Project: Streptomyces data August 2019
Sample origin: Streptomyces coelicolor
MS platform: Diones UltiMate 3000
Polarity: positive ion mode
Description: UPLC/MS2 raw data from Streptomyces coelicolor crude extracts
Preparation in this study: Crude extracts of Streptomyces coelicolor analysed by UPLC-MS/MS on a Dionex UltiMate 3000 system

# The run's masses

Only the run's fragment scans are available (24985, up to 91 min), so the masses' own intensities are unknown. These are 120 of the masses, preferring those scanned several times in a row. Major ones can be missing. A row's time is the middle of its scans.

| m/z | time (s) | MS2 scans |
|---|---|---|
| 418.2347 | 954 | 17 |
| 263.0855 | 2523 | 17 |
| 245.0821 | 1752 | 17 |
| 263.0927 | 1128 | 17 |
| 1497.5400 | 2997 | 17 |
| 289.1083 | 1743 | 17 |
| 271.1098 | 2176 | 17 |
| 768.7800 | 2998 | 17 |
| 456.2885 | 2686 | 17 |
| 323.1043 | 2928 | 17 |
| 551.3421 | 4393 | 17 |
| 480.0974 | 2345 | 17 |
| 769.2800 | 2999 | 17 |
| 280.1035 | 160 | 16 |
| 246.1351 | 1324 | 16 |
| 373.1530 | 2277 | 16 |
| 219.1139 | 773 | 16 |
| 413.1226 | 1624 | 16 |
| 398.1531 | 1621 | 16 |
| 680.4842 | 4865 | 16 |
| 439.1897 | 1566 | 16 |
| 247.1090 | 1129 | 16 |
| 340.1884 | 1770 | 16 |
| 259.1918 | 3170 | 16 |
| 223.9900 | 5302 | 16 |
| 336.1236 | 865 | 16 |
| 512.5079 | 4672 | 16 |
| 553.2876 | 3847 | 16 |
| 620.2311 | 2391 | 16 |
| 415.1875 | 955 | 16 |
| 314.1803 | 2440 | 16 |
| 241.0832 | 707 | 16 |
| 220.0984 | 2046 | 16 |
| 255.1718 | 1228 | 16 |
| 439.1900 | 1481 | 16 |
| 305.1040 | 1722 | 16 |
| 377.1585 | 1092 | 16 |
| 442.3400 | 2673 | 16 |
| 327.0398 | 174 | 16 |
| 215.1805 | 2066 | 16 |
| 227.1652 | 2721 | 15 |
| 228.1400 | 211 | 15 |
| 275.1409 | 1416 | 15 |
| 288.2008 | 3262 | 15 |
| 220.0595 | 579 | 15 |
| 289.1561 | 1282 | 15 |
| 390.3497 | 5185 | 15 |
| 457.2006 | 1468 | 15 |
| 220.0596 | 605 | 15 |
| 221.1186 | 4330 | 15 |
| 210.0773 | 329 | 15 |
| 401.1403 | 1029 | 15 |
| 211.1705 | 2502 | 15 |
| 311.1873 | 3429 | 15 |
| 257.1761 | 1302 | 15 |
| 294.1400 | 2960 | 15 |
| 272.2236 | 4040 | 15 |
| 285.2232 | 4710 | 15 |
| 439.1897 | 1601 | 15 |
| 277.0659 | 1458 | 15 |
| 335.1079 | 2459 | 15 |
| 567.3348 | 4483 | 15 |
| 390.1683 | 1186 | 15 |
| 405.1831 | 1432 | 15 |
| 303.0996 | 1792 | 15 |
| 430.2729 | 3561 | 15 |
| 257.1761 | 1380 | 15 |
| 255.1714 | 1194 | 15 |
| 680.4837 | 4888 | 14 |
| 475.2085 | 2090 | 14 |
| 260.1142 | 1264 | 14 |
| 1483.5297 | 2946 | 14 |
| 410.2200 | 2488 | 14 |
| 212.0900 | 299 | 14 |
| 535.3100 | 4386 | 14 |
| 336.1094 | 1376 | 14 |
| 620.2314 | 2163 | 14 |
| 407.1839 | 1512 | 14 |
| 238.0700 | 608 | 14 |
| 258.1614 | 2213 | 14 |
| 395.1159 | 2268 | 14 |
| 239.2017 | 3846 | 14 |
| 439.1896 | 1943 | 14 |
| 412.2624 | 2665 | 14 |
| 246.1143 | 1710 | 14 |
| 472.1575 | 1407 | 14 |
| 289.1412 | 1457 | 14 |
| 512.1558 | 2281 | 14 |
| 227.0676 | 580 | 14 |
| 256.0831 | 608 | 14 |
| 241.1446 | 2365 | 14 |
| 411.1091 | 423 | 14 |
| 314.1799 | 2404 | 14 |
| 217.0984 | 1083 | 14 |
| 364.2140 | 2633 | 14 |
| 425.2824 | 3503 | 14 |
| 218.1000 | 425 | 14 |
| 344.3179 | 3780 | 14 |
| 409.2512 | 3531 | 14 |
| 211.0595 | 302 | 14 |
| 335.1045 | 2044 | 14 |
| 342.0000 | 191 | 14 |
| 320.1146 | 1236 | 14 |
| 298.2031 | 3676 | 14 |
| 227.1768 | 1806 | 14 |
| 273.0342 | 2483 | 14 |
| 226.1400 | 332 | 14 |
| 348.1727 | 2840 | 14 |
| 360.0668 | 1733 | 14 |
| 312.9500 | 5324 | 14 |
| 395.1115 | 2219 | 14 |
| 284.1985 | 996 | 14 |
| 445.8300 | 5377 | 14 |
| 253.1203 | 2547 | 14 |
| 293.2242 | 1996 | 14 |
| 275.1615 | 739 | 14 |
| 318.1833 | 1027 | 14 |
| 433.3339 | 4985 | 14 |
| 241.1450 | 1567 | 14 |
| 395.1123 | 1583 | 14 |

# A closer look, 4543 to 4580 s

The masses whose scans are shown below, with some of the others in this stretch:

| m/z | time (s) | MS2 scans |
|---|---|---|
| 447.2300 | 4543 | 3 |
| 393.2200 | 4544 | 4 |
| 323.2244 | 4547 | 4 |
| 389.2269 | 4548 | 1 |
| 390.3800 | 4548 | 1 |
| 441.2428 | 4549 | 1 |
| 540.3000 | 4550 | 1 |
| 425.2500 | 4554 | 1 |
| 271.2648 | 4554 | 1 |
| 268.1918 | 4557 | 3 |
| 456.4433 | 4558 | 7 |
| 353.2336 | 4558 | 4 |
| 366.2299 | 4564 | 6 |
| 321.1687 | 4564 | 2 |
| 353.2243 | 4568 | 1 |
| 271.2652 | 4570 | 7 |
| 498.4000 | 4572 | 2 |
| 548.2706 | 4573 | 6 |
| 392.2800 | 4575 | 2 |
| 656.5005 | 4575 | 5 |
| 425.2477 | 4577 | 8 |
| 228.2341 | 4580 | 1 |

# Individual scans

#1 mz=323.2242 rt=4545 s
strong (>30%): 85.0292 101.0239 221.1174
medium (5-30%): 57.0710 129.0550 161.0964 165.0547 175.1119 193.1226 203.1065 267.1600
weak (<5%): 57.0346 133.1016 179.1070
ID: Ion C19H31O4+, likely [M+H]+ of C19H30O4; structure open. Estimated probability 0.92.
Peak formulas, by exact mass:
  267.1600 C15H23O4+ (C4H8 lost)
  221.1174 C13H17O3+ (C6H14O lost)
  193.1226 C12H17O2+ (C7H14O2 lost)
  175.1119 C12H15O+ (C7H16O3 lost)
  165.0547 C9H9O3+ (C10H22O lost)
  161.0964 C11H13O+ (C8H18O3 lost)
  133.1016 C10H13+ (C9H18O4 lost)
  129.0550 C6H9O3+ (C13H22O lost)
  101.0239 C4H5O3+
  85.0292 C4H5O2+
  57.0710 C4H9+

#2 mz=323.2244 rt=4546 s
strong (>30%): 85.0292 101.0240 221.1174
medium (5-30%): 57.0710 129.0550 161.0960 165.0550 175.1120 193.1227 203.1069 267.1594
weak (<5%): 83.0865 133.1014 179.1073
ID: Ion C19H31O4+, likely [M+H]+ of C19H30O4; structure open. Estimated probability 0.92.
Peak formulas, by exact mass:
  267.1594 C15H23O4+ (C4H8 lost)
  221.1174 C13H17O3+ (C6H14O lost)
  193.1227 C12H17O2+ (C7H14O2 lost)
  179.1073 C11H15O2+ (C8H16O2 lost)
  175.1120 C12H15O+ (C7H16O3 lost)
  165.0550 C9H9O3+ (C10H22O lost)
  161.0960 C11H13O+ (C8H18O3 lost)
  129.0550 C6H9O3+ (C13H22O lost)
  101.0240 C4H5O3+
  85.0292 C4H5O2+
  57.0710 C4H9+

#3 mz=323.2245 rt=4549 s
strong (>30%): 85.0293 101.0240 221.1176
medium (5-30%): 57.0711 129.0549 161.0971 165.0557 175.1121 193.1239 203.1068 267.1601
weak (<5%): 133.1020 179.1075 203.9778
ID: Ion C19H31O4+, likely [M+H]+ of C19H30O4; structure open. Estimated probability 0.92.
Peak formulas, by exact mass:
  267.1601 C15H23O4+ (C4H8 lost)
  221.1176 C13H17O3+ (C6H14O lost)
  193.1239 C12H17O2+ (C7H14O2 lost)
  175.1121 C12H15O+ (C7H16O3 lost)
  165.0557 C9H9O3+ (C10H22O lost)
  161.0971 C11H13O+ (C8H18O3 lost)
  129.0549 C6H9O3+ (C13H22O lost)
  101.0240 C4H5O3+
  85.0293 C4H5O2+

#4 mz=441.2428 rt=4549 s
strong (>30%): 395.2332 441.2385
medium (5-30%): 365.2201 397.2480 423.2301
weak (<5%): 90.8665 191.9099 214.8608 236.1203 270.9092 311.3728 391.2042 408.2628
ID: Precursor loses H2O to 423.2301. Ranked ion formulas (unconfirmed): C25H33N2O5+ 0.25. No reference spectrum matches.

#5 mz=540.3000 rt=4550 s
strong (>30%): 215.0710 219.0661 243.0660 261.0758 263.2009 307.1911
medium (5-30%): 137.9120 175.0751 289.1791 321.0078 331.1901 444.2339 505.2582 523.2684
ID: Ranked ion formulas (unconfirmed): C31H42NO7+ 0.38. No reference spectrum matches.

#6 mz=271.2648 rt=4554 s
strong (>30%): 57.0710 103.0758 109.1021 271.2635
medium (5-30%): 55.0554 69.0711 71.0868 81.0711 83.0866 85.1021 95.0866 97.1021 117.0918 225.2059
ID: Ion C17H35O2+, likely [M+H]+ of C17H34O2; structure open. Estimated probability 0.95. Likely class: Fatty Acyls.
Ranked candidates for C17H34O2 [M+H]+:
  Methyl hexadecanoate, CCCCCCCCCCCCCCCC(=O)OC 0.37
  not listed 0.63
Peak formulas, by exact mass:
  271.2635 C17H35O2+ (precursor)
  117.0918 C6H13O2+ (C11H22 lost)
  109.1021 C8H13+
  103.0758 C5H11O2+ (C12H24 lost)
  97.1021 C7H13+ (C10H22O2 lost)
  95.0866 C7H11+
  85.1021 C6H13+ (C11H22O2 lost)
  83.0866 C6H11+ (C11H24O2 lost)
  81.0711 C6H9+
  57.0710 C4H9+

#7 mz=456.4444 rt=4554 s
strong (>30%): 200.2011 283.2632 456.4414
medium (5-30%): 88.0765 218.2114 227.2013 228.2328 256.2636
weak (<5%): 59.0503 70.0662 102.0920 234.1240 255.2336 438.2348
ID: Formula only (level 4): C28H57NO3, [M+H]+.
Peak formulas, by exact mass:
  456.4414 C28H58NO3+ (precursor)
  283.2632 C18H35O2+ (C10H23NO lost)
  256.2636 C16H34NO+
  255.2336 C16H31O2+
  228.2328 C14H30NO+
  227.2013 C14H27O2+
  218.2114 C12H28NO2+
  200.2011 C12H26NO+
  88.0765 C4H10NO+

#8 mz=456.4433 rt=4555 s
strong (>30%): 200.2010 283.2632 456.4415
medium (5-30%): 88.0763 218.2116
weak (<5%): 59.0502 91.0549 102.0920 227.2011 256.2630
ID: Best formula C28H57NO3 as [M+H]+; not identified further.
Peak formulas, by exact mass:
  456.4415 C28H58NO3+ (precursor)
  283.2632 C18H35O2+ (C10H23NO lost)
  218.2116 C12H28NO2+
  200.2010 C12H26NO+
  88.0763 C4H10NO+

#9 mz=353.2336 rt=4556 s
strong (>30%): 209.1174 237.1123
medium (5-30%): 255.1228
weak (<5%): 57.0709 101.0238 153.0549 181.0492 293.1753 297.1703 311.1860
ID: Ion C20H33O5+, likely [M+H]+ of C20H32O5; structure open. Estimated probability 0.83.
Peak formulas, by exact mass:
  293.1753 C17H25O4+ (C3H8O lost)
  255.1228 C13H19O5+ (C7H14 lost)
  237.1123 C13H17O4+ (C7H16O lost)
  209.1174 C12H17O3+ (C8H16O2 lost)

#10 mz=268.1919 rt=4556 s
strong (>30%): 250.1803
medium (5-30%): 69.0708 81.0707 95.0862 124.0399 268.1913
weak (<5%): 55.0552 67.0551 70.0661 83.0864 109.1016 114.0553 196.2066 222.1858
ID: Ion formula C15H26NO3+; adduct and structure open. Estimated probability 0.99.
Peak formulas, by exact mass:
  268.1913 C15H26NO3+ (precursor)
  250.1803 C15H24NO2+ (H2O lost)
  222.1858 C14H24NO+ (CH2O2 lost)
  124.0399 C6H6NO2+ (C9H20O lost)
  114.0553 C5H8NO2+ (C10H18O lost)
  109.1016 C8H13+ (C7H13NO3 lost)
  95.0862 C7H11+ (C8H15NO3 lost)
  83.0864 C6H11+ (C9H15NO3 lost)
  81.0707 C6H9+ (C9H17NO3 lost)
  70.0661 C4H8N+ (C11H18O3 lost)
  69.0708 C5H9+ (C10H17NO3 lost)
  55.0552 C4H7+

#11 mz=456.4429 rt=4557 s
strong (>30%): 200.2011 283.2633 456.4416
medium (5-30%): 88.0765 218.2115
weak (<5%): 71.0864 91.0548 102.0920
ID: Formula C28H57NO3 ([M+H]+), rings plus double bonds: 1. No structure assigned.
Peak formulas, by exact mass:
  456.4416 C28H58NO3+ (precursor)
  283.2633 C18H35O2+ (C10H23NO lost)
  218.2115 C12H28NO2+
  200.2011 C12H26NO+
  102.0920 C5H12NO+
  88.0765 C4H10NO+

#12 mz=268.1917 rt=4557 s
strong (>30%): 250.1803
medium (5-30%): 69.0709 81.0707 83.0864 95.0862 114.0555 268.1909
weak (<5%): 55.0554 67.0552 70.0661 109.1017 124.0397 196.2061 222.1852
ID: Ion formula C15H26NO3+; adduct and structure open. Estimated probability 0.99.
Peak formulas, by exact mass:
  268.1909 C15H26NO3+ (precursor)
  250.1803 C15H24NO2+ (H2O lost)
  196.2061 C13H26N+ (C2O3 lost)
  124.0397 C6H6NO2+ (C9H20O lost)
  114.0555 C5H8NO2+ (C10H18O lost)
  109.1017 C8H13+ (C7H13NO3 lost)
  95.0862 C7H11+ (C8H15NO3 lost)
  83.0864 C6H11+ (C9H15NO3 lost)
  81.0707 C6H9+ (C9H17NO3 lost)
  70.0661 C4H8N+ (C11H18O3 lost)
  69.0709 C5H9+ (C10H17NO3 lost)
  67.0552 C5H7+

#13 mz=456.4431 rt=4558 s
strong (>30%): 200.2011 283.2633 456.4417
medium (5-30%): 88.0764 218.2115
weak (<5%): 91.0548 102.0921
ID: Ion C28H58NO3+; neutral C28H57NO3, RDBE 1; structure open.
Peak formulas, by exact mass:
  456.4417 C28H58NO3+ (precursor)
  283.2633 C18H35O2+ (C10H23NO lost)
  218.2115 C12H28NO2+
  200.2011 C12H26NO+
  88.0764 C4H10NO+

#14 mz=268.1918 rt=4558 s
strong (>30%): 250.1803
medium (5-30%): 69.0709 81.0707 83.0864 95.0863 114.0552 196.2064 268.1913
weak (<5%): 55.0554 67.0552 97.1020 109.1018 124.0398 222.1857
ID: Ion formula C15H26NO3+; adduct and structure open. Estimated probability 0.99.
Peak formulas, by exact mass:
  268.1913 C15H26NO3+ (precursor)
  250.1803 C15H24NO2+ (H2O lost)
  196.2064 C13H26N+ (C2O3 lost)
  124.0398 C6H6NO2+ (C9H20O lost)
  114.0552 C5H8NO2+ (C10H18O lost)
  109.1018 C8H13+ (C7H13NO3 lost)
  97.1020 C7H13+ (C8H13NO3 lost)
  95.0863 C7H11+ (C8H15NO3 lost)
  83.0864 C6H11+ (C9H15NO3 lost)
  81.0707 C6H9+ (C9H17NO3 lost)
  69.0709 C5H9+ (C10H17NO3 lost)
  67.0552 C5H7+

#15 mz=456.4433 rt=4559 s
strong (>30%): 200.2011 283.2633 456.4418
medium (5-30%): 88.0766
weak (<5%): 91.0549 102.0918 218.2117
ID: C28H58NO3+ fits the precursor's mass; [M+H]+ of C28H57NO3. Structure not assigned.
Peak formulas, by exact mass:
  456.4418 C28H58NO3+ (precursor)
  283.2633 C18H35O2+ (C10H23NO lost)
  218.2117 C12H28NO2+
  200.2011 C12H26NO+
  102.0918 C5H12NO+
  88.0766 C4H10NO+

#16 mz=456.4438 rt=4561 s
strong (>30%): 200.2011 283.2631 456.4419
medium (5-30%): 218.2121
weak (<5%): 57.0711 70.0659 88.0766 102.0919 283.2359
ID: Level 4: C28H57NO3 | [M+H]+.
Peak formulas, by exact mass:
  456.4419 C28H58NO3+ (precursor)
  283.2631 C18H35O2+ (C10H23NO lost)
  218.2121 C12H28NO2+
  200.2011 C12H26NO+

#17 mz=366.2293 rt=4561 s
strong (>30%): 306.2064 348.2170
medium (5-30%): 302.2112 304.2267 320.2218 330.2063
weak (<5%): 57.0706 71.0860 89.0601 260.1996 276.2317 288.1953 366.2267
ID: Ion C20H32NO5+, likely [M+H]+ of C20H31NO5; structure open. Estimated probability 0.72.
Peak formulas, by exact mass:
  366.2267 C20H32NO5+ (precursor)
  348.2170 C20H30NO4+ (H2O lost)
  330.2063 C20H28NO3+ (2 H2O lost)
  320.2218 C19H30NO3+ (CH2O2 lost)
  306.2064 C18H28NO3+ (C2H4O2 lost)
  304.2267 C19H30NO2+ (CH2O3 lost)
  302.2112 C19H28NO2+ (CH2O2 + H2O lost)

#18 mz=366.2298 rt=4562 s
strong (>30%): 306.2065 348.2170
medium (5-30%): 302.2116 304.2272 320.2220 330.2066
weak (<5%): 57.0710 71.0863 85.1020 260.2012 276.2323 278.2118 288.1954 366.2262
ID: Ion C20H32NO5+, likely [M+H]+ of C20H31NO5; structure open. Estimated probability 0.72.
Peak formulas, by exact mass:
  366.2262 C20H32NO5+ (precursor)
  348.2170 C20H30NO4+ (H2O lost)
  330.2066 C20H28NO3+ (2 H2O lost)
  320.2220 C19H30NO3+ (CH2O2 lost)
  306.2065 C18H28NO3+ (C2H4O2 lost)
  304.2272 C19H30NO2+ (CH2O3 lost)
  302.2116 C19H28NO2+ (CH2O2 + H2O lost)

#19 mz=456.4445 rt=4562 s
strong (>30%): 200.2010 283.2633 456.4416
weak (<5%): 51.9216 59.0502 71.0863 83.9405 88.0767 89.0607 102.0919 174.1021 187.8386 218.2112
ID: C28H58NO3+ fits the precursor's mass; [M+H]+ of C28H57NO3. Structure not assigned.
Peak formulas, by exact mass:
  456.4416 C28H58NO3+ (precursor)
  283.2633 C18H35O2+ (C10H23NO lost)
  200.2010 C12H26NO+

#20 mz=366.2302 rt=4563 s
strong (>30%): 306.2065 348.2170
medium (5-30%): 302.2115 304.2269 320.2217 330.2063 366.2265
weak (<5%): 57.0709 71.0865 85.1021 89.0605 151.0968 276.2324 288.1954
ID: Ion C20H32NO5+, likely [M+H]+ of C20H31NO5; structure open. Estimated probability 0.72.
Peak formulas, by exact mass:
  366.2265 C20H32NO5+ (precursor)
  348.2170 C20H30NO4+ (H2O lost)
  330.2063 C20H28NO3+ (2 H2O lost)
  320.2217 C19H30NO3+ (CH2O2 lost)
  306.2065 C18H28NO3+ (C2H4O2 lost)
  304.2269 C19H30NO2+ (CH2O3 lost)
  302.2115 C19H28NO2+ (CH2O2 + H2O lost)

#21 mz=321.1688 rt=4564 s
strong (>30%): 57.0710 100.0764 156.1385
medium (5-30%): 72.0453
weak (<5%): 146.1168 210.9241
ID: By mass alone: 100.0764 C5H10NO+, 72.0453 C3H6NO+, 57.0710 C4H9+. No confident formula. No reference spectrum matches.

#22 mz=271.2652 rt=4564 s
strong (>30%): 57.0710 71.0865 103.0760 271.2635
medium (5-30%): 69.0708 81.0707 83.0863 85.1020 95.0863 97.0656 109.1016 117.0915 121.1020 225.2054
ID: Ion C17H35O2+, likely [M+H]+ of C17H34O2; structure open. Estimated probability 0.95. Likely class: Fatty Acyls.
Ranked candidates for C17H34O2 [M+H]+:
  Methyl hexadecanoate, CCCCCCCCCCCCCCCC(=O)OC 0.37
  not listed 0.63
Peak formulas, by exact mass:
  271.2635 C17H35O2+ (precursor)
  121.1020 C9H13+
  117.0915 C6H13O2+ (C11H22 lost)
  109.1016 C8H13+
  103.0760 C5H11O2+ (C12H24 lost)
  97.0656 C6H9O+
  95.0863 C7H11+
  85.1020 C6H13+ (C11H22O2 lost)
  83.0863 C6H11+ (C11H24O2 lost)
  81.0707 C6H9+
  71.0865 C5H11+
  69.0708 C5H9+
  57.0710 C4H9+

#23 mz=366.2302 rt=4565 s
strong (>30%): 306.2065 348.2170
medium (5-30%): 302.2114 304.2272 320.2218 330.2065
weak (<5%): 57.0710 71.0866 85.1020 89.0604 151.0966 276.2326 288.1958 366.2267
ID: Ion C20H32NO5+, likely [M+H]+ of C20H31NO5; structure open. Estimated probability 0.72.
Peak formulas, by exact mass:
  366.2267 C20H32NO5+ (precursor)
  348.2170 C20H30NO4+ (H2O lost)
  330.2065 C20H28NO3+ (2 H2O lost)
  320.2218 C19H30NO3+ (CH2O2 lost)
  306.2065 C18H28NO3+ (C2H4O2 lost)
  304.2272 C19H30NO2+ (CH2O3 lost)
  302.2114 C19H28NO2+ (CH2O2 + H2O lost)
  71.0866 C5H11+

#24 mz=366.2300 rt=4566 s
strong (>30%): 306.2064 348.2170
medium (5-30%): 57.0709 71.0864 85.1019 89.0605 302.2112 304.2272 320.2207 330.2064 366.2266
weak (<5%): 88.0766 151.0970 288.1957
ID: Ion C20H32NO5+, likely [M+H]+ of C20H31NO5; structure open. Estimated probability 0.72.
Peak formulas, by exact mass:
  366.2266 C20H32NO5+ (precursor)
  348.2170 C20H30NO4+ (H2O lost)
  330.2064 C20H28NO3+ (2 H2O lost)
  306.2064 C18H28NO3+ (C2H4O2 lost)
  304.2272 C19H30NO2+ (CH2O3 lost)
  302.2112 C19H28NO2+ (CH2O2 + H2O lost)
  151.0970 C6H15O4+
  88.0766 C4H10NO+
  85.1019 C6H13+
  71.0864 C5H11+
  57.0709 C4H9+

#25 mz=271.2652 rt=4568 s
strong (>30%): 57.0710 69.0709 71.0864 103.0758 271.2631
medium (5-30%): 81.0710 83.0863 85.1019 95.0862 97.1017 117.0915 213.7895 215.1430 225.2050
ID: Ion C17H35O2+, likely [M+H]+ of C17H34O2; structure open. Estimated probability 0.96. Likely class: Fatty Acyls.
Peak formulas, by exact mass:
  271.2631 C17H35O2+ (precursor)
  117.0915 C6H13O2+ (C11H22 lost)
  103.0758 C5H11O2+ (C12H24 lost)
  97.1017 C7H13+ (C10H22O2 lost)
  95.0862 C7H11+
  85.1019 C6H13+ (C11H22O2 lost)
  83.0863 C6H11+ (C11H24O2 lost)
  81.0710 C6H9+
  71.0864 C5H11+
  69.0709 C5H9+
  57.0710 C4H9+

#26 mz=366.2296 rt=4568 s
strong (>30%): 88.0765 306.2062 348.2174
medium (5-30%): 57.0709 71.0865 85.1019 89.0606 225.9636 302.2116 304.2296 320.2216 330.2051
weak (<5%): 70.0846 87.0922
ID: Ion C20H32NO5+, likely [M+H]+ of C20H31NO5; structure open. Estimated probability 0.70.
Peak formulas, by exact mass:
  348.2174 C20H30NO4+ (H2O lost)
  320.2216 C19H30NO3+ (CH2O2 lost)
  306.2062 C18H28NO3+ (C2H4O2 lost)
  304.2296 C19H30NO2+ (CH2O3 lost)
  302.2116 C19H28NO2+ (CH2O2 + H2O lost)
  88.0765 C4H10NO+
  85.1019 C6H13+
  71.0865 C5H11+
  57.0709 C4H9+

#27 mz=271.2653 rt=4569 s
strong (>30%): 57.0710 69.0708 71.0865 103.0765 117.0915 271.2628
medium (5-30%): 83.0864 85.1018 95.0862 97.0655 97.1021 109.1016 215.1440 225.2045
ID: Ion C17H35O2+, likely [M+H]+ of C17H34O2; structure open. Estimated probability 0.94. Likely class: Fatty Acyls.
Ranked candidates for C17H34O2 [M+H]+:
  Methyl hexadecanoate, CCCCCCCCCCCCCCCC(=O)OC 0.36
  not listed 0.64
Peak formulas, by exact mass:
  271.2628 C17H35O2+ (precursor)
  117.0915 C6H13O2+ (C11H22 lost)
  109.1016 C8H13+
  103.0765 C5H11O2+ (C12H24 lost)
  97.1021 C7H13+ (C10H22O2 lost)
  97.0655 C6H9O+
  95.0862 C7H11+
  85.1018 C6H13+ (C11H22O2 lost)
  83.0864 C6H11+ (C11H24O2 lost)
  71.0865 C5H11+
  69.0708 C5H9+
  57.0710 C4H9+

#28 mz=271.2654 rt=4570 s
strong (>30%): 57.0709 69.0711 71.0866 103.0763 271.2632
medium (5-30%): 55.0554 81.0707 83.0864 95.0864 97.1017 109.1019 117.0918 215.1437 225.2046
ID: Ion C17H35O2+, likely [M+H]+ of C17H34O2; structure open. Estimated probability 0.95. Likely class: Fatty Acyls.
Peak formulas, by exact mass:
  271.2632 C17H35O2+ (precursor)
  117.0918 C6H13O2+ (C11H22 lost)
  109.1019 C8H13+
  103.0763 C5H11O2+ (C12H24 lost)
  97.1017 C7H13+ (C10H22O2 lost)
  95.0864 C7H11+
  83.0864 C6H11+ (C11H24O2 lost)
  81.0707 C6H9+
  71.0866 C5H11+
  57.0709 C4H9+
  55.0554 C4H7+

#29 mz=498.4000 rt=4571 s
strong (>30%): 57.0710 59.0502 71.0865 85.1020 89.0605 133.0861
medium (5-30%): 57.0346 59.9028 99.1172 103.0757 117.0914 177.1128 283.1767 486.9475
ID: Tentatively CCCCCCCCCCCOCCOCCOCCOCCOCCOCCOCCO or a related isomer (C25H52O8, [M+NH4]+). Estimated probability 0.52. Likely class: Organooxygen compounds.
Peak formulas, by exact mass:
  283.1767 C12H27O7+
  177.1128 C8H17O4+
  133.0861 C6H13O3+
  117.0914 C6H13O2+
  103.0757 C5H11O2+
  99.1172 C7H15+
  89.0605 C4H9O2+
  85.1020 C6H13+
  71.0865 C5H11+
  59.0502 C3H7O+
  57.0710 C4H9+
  57.0346 C3H5O+

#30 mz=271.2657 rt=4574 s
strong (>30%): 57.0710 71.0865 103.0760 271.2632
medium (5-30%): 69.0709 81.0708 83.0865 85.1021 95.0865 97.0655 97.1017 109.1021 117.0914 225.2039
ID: Ion C17H35O2+, likely [M+H]+ of C17H34O2; structure open. Estimated probability 0.95. Likely class: Fatty Acyls.
Ranked candidates for C17H34O2 [M+H]+:
  Methyl hexadecanoate, CCCCCCCCCCCCCCCC(=O)OC 0.37
  not listed 0.63
Peak formulas, by exact mass:
  271.2632 C17H35O2+ (precursor)
  117.0914 C6H13O2+ (C11H22 lost)
  109.1021 C8H13+
  103.0760 C5H11O2+ (C12H24 lost)
  97.1017 C7H13+ (C10H22O2 lost)
  97.0655 C6H9O+
  95.0865 C7H11+
  85.1021 C6H13+ (C11H22O2 lost)
  83.0865 C6H11+ (C11H24O2 lost)
  81.0708 C6H9+
  71.0865 C5H11+
  69.0709 C5H9+
  57.0710 C4H9+

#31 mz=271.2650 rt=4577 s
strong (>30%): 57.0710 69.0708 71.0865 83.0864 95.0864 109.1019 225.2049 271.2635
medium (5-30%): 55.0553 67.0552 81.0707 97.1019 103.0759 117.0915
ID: Ion C17H35O2+, likely [M+H]+ of C17H34O2; structure open. Estimated probability 0.95.
Peak formulas, by exact mass:
  271.2635 C17H35O2+ (precursor)
  117.0915 C6H13O2+ (C11H22 lost)
  109.1019 C8H13+
  103.0759 C5H11O2+ (C12H24 lost)
  97.1019 C7H13+ (C10H22O2 lost)
  95.0864 C7H11+
  83.0864 C6H11+ (C11H24O2 lost)
  81.0707 C6H9+
  71.0865 C5H11+
  69.0708 C5H9+
  67.0552 C5H7+
  57.0710 C4H9+
  55.0553 C4H7+

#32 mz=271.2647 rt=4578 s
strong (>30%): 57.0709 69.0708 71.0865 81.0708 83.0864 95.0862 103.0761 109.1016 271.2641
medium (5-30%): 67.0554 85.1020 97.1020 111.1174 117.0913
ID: Ion C17H35O2+, likely [M+H]+ of C17H34O2; structure open. Estimated probability 0.94. Likely class: Fatty Acyls.
Peak formulas, by exact mass:
  271.2641 C17H35O2+ (precursor)
  117.0913 C6H13O2+ (C11H22 lost)
  111.1174 C8H15+ (C9H20O2 lost)
  109.1016 C8H13+
  103.0761 C5H11O2+ (C12H24 lost)
  97.1020 C7H13+ (C10H22O2 lost)
  95.0862 C7H11+
  85.1020 C6H13+ (C11H22O2 lost)
  83.0864 C6H11+ (C11H24O2 lost)
  81.0708 C6H9+
  71.0865 C5H11+
  69.0708 C5H9+
  67.0554 C5H7+
  57.0709 C4H9+

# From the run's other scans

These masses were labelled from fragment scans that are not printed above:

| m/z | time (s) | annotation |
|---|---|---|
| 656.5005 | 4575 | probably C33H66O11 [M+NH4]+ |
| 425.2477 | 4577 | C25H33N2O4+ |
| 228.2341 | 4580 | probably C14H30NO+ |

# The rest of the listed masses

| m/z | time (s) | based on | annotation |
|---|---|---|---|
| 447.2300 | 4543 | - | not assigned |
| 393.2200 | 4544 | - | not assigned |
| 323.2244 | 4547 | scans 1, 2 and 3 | probably C19H30O4 [M+H]+ |
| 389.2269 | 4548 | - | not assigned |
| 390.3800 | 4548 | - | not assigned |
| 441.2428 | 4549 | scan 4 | not assigned |
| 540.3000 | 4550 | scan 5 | not assigned |
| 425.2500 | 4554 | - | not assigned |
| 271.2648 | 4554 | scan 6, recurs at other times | probably C17H34O2 [M+H]+ (perhaps background, or a peak's tail) |
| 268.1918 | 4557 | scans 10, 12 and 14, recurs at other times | C15H26NO3+ (perhaps background, or a peak's tail) |
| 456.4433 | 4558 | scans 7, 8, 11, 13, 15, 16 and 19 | probably C28H57NO3 [M+H]+ |
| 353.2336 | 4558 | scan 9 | probably C20H32O5 [M+H]+ |
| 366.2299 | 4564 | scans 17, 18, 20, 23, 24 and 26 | probably C20H31NO5 [M+H]+ |
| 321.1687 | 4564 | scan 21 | not assigned |
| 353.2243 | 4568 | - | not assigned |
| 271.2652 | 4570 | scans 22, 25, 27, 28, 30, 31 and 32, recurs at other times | probably C17H34O2 [M+H]+ (perhaps background, or a peak's tail) |
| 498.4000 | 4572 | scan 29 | tentatively CCCCCCCCCCCOCCOCCOCCOCCOCCOCCOCCO or an isomer, C25H52O8 [M+NH4]+, usually a lab contaminant |
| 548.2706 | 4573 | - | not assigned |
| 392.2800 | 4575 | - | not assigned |